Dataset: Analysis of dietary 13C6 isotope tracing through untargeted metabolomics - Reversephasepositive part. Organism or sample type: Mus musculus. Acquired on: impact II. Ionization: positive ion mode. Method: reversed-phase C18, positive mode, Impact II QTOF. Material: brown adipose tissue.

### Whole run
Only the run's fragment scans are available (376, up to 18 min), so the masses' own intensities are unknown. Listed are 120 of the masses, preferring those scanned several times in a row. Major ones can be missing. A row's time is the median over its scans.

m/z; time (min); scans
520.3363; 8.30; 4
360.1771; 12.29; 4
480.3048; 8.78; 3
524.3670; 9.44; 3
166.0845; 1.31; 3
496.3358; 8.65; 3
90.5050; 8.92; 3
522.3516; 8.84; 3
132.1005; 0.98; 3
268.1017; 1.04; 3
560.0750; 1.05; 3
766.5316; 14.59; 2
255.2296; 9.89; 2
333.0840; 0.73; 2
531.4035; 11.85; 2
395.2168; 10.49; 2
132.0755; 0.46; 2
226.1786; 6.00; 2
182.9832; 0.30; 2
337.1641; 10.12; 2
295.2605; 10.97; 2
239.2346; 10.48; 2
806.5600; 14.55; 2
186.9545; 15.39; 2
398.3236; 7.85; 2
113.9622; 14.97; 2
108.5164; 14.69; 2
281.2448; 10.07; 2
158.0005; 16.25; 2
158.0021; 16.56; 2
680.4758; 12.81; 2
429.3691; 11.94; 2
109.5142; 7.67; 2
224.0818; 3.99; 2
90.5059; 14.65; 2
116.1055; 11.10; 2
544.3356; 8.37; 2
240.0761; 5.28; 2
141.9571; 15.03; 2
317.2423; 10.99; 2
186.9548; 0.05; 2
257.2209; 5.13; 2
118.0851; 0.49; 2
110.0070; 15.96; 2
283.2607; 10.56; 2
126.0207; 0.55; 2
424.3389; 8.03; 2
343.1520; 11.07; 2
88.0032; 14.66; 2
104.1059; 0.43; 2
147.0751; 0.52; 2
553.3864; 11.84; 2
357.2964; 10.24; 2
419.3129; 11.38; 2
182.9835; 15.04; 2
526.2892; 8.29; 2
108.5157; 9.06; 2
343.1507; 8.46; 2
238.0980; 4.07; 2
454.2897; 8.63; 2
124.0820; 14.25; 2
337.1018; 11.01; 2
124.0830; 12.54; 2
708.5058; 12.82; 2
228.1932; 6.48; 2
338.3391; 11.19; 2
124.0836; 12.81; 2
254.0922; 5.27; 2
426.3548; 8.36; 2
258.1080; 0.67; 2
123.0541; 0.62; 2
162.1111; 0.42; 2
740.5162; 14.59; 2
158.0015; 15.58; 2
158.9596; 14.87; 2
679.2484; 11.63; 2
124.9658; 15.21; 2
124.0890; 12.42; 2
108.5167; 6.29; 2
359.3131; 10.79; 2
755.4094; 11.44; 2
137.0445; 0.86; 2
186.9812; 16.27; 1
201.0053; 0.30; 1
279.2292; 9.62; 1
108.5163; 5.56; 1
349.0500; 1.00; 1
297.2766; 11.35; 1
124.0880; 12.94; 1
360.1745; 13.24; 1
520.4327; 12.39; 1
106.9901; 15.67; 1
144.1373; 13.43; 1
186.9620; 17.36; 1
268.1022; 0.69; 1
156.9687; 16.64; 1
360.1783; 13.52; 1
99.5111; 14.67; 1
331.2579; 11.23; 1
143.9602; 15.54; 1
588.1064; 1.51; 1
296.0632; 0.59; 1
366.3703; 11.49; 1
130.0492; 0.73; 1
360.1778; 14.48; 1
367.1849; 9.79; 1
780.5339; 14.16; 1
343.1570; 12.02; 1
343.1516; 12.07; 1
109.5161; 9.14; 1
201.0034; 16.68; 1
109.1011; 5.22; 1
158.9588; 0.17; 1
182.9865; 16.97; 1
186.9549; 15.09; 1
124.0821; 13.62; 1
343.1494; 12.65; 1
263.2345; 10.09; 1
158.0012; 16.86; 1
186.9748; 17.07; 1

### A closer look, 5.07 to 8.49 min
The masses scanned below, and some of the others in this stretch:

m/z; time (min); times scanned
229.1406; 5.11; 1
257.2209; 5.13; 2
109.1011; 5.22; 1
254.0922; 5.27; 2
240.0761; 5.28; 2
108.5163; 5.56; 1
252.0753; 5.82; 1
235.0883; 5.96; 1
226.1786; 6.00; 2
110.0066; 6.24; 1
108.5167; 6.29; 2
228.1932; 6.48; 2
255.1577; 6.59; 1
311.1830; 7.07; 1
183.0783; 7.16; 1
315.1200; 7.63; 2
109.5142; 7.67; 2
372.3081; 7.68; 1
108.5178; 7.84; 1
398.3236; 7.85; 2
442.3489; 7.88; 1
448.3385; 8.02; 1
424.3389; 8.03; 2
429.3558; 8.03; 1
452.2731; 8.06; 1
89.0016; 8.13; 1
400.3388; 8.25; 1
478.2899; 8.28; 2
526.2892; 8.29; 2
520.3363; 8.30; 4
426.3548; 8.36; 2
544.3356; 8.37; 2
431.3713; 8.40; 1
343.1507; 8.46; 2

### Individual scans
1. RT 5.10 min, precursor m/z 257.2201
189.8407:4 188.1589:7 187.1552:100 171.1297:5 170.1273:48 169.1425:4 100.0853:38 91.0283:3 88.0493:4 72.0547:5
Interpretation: Likely formula C14H28N2O2 ([M+H]+, ion C14H29N2O2+). This scan alone may not settle the call. Confidence 0.91.

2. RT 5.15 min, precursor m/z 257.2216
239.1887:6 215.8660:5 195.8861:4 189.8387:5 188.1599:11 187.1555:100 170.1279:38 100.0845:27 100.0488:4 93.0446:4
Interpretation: Likely formula C14H28N2O2 ([M+H]+, ion C14H29N2O2+). This scan alone may not settle the call. Confidence 0.84.
Peak assignments: m/z 93.0446 C5H5N2+
Structure candidates for C14H28N2O2 [M+H]+, most likely first: N-[6-(butanoylamino)hexyl]butanamide, CCCC(=O)NCCCCCCNC(=O)CCC: 0.27; none of these: 0.73

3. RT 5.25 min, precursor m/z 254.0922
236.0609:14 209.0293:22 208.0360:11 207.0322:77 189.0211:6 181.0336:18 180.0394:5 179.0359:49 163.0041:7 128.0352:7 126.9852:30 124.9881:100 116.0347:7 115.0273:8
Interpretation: Ion formula C13H17ClNO2+; adduct and structure open. This scan alone may not settle the call. Some main peaks are unassigned, so the spectrum may be mixed.

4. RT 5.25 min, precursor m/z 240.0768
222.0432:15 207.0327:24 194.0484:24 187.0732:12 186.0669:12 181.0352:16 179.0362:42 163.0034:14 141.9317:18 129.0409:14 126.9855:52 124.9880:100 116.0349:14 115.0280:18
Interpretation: Ion formula C12H15ClNO2+; adduct and structure open. This scan alone may not settle the call. Some main peaks are unassigned, so the spectrum may be mixed.

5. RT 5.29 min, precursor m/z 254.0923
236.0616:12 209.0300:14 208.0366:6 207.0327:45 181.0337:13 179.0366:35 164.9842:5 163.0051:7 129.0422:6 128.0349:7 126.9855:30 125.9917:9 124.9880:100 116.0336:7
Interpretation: Ion formula C13H17ClNO2+; adduct and structure open. This scan alone may not settle the call. Some main peaks are unassigned, so the spectrum may be mixed.

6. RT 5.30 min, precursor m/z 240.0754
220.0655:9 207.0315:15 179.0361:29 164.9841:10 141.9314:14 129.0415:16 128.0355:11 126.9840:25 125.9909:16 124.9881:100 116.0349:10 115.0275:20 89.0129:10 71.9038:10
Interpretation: Tentative composition C12H15ClNO2+. This scan alone may not settle the call. Some main peaks are unassigned, so the spectrum may be mixed.

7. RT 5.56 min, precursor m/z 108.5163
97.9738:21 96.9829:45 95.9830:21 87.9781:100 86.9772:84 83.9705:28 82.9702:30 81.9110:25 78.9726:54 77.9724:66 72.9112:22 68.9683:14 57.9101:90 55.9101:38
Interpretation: Likely inorganic or metal-containing ion. Confidence 0.80.

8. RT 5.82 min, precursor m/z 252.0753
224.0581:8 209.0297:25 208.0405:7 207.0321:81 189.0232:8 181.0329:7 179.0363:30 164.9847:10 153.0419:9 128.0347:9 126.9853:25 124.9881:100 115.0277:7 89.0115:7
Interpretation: Tentative composition C13H15ClNO2+. This scan alone may not settle the call. Some main peaks are unassigned, so the spectrum may be mixed.

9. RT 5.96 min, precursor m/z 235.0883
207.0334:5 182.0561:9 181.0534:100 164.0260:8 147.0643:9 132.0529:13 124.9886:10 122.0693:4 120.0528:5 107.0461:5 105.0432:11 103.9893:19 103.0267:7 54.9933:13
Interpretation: Ion formula C12H15N2OS+; adduct and structure open. This scan alone may not settle the call.

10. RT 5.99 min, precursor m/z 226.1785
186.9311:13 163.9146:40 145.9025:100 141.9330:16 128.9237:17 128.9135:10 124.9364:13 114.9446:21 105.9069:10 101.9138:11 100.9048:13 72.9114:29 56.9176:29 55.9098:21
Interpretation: Tentative composition C13H24NO2+. Another ion of the same compound would help confirm this. Some main peaks are unassigned, so the spectrum may be mixed.

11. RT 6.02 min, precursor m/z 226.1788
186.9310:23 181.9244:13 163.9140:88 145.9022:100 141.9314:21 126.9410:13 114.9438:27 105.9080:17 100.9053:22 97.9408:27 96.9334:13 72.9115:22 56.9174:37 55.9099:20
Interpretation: Tentative composition C13H24NO2+. Another ion of the same compound would help confirm this. Some main peaks are unassigned, so the spectrum may be mixed.

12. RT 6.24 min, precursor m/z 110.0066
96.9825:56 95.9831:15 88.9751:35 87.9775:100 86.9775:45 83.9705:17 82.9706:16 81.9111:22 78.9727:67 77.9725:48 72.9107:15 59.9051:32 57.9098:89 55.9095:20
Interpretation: Likely inorganic or metal-containing ion. Confidence 0.80.

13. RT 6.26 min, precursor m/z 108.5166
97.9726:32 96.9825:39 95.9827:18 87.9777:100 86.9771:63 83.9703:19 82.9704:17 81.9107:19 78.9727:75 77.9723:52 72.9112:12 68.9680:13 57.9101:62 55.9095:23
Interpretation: Likely inorganic or metal-containing ion. Confidence 0.80.

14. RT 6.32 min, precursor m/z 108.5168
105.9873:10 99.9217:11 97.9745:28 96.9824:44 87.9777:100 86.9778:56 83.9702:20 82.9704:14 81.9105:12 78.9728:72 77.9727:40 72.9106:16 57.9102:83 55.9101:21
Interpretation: Likely inorganic or metal-containing ion. Confidence 0.80.

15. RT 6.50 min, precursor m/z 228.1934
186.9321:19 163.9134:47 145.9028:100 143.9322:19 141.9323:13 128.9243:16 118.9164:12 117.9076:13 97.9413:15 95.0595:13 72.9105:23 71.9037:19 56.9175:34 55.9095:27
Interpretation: Tentative composition C13H26NO2+. This scan alone may not settle the call. Some main peaks are unassigned, so the spectrum may be mixed.

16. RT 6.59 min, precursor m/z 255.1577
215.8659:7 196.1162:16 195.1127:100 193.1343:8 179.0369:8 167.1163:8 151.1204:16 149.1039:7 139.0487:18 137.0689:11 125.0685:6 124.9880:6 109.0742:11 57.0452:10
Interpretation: Ion formula C14H23O4+; adduct and structure open. This scan alone may not settle the call. Some main peaks are unassigned, so the spectrum may be mixed.

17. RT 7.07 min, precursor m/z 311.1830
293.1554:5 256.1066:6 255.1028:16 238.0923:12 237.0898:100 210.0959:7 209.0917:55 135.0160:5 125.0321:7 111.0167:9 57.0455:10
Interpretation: Tentative composition C17H27O5+. This scan alone may not settle the call. Some main peaks are unassigned, so the spectrum may be mixed.

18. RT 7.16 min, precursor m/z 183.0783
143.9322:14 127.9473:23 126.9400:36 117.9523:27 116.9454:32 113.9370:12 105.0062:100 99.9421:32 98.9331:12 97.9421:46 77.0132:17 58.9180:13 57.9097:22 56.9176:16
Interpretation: Tentative composition C13H11O+. This scan alone may not settle the call. Some main peaks are unassigned, so the spectrum may be mixed.

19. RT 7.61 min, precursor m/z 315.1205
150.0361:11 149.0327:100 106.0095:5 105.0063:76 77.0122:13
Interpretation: Ion formula C18H19O5+; adduct and structure open. This scan alone may not settle the call. Some main peaks are unassigned, so the spectrum may be mixed.

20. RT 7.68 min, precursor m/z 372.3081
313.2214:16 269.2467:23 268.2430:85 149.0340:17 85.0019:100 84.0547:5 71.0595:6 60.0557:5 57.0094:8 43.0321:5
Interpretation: No annotation.

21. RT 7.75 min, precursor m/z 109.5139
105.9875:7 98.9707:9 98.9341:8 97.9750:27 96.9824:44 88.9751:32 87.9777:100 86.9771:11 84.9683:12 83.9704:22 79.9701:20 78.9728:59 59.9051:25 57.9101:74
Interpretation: Likely inorganic or metal-containing ion. Confidence 0.80.

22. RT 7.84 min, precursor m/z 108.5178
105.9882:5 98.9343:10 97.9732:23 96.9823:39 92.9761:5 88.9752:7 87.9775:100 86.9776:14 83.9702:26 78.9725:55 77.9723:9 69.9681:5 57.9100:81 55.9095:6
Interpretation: Likely inorganic or metal-containing ion. Confidence 0.80.

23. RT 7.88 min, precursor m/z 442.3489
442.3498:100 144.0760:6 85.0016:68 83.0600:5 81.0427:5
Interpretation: Ion formula C25H48NO5+; adduct and structure open. This scan alone may not settle the call.

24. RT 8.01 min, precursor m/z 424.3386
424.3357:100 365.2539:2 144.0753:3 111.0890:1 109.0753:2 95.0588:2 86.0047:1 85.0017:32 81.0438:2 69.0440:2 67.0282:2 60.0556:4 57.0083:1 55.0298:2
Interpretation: No annotation.

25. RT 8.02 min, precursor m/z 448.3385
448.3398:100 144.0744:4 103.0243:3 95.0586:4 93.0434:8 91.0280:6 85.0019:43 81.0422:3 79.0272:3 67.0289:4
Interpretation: Ion formula C27H46NO4+; adduct and structure open. This scan alone may not settle the call.

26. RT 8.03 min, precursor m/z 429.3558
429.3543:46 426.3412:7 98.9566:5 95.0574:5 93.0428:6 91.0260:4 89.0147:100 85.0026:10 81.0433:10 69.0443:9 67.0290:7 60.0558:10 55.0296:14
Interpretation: Unknown.

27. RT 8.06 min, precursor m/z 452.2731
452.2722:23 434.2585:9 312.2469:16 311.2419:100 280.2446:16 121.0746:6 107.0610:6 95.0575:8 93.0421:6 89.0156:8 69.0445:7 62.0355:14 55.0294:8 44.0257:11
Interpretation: Ion formula C21H43NO7P+; adduct and structure open. This scan alone may not settle the call.

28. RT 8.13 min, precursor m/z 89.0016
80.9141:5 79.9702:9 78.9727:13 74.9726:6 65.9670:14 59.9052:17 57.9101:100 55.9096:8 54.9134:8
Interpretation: Likely inorganic or metal-containing ion. Confidence 0.80.

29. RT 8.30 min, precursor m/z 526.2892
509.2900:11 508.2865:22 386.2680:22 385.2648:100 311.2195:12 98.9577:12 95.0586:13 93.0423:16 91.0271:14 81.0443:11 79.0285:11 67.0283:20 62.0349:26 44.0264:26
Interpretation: No confident match or formula.

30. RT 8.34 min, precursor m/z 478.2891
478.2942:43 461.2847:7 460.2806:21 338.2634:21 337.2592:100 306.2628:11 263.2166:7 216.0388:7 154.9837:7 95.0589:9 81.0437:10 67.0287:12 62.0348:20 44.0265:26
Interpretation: Ion formula C23H45NO7P+; adduct and structure open. This scan alone may not settle the call.

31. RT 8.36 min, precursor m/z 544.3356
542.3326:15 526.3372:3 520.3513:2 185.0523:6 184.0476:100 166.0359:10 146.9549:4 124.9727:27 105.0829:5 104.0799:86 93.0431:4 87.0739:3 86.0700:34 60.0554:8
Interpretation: Ion formula C28H51NO7P+; adduct and structure open. This scan alone may not settle the call. Some main peaks are unassigned, so the spectrum may be mixed.

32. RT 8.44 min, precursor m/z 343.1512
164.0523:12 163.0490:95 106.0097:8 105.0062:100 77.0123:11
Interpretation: Ion formula C20H23O5+; adduct and structure open. This scan alone may not settle the call. Some main peaks are unassigned, so the spectrum may be mixed.

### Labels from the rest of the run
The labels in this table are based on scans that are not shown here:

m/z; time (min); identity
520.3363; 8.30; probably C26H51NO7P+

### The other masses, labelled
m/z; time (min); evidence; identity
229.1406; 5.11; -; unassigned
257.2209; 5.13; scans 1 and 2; probably C14H28N2O2 [M+H]+
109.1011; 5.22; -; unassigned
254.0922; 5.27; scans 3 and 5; probably C13H17ClNO2+ (the spectrum may be mixed)
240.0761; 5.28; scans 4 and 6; probably C12H15ClNO2+ (the spectrum may be mixed)
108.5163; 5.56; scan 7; probably an inorganic or metal-containing ion
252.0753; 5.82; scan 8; tentatively C13H15ClNO2+ (the spectrum may be mixed)
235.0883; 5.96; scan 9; probably C12H15N2OS+
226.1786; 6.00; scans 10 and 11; tentatively C13H24NO2+ (the spectrum may be mixed)
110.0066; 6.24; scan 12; probably an inorganic or metal-containing ion
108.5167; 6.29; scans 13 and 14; probably an inorganic or metal-containing ion
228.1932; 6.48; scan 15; tentatively C13H26NO2+ (the spectrum may be mixed)
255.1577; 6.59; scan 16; probably C14H23O4+ (the spectrum may be mixed)
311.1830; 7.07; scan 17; tentatively C17H27O5+ (the spectrum may be mixed)
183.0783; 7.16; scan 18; tentatively C13H11O+ (the spectrum may be mixed)
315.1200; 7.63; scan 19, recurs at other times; probably C18H19O5+ (the spectrum may be mixed) (perhaps background, or a peak's tail)
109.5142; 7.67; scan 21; probably an inorganic or metal-containing ion
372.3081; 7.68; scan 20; unassigned
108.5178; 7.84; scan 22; probably an inorganic or metal-containing ion
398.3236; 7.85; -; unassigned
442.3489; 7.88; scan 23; probably C25H48NO5+
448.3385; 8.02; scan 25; probably C27H46NO4+
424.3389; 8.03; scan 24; unassigned
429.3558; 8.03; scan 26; unassigned
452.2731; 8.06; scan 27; probably C21H43NO7P+
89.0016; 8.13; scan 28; probably an inorganic or metal-containing ion
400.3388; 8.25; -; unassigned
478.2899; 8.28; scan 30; probably C23H45NO7P+
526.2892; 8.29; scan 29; unassigned
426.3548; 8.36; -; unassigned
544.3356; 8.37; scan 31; probably C28H51NO7P+ (the spectrum may be mixed)
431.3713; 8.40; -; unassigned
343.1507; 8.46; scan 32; probably C20H23O5+ (the spectrum may be mixed)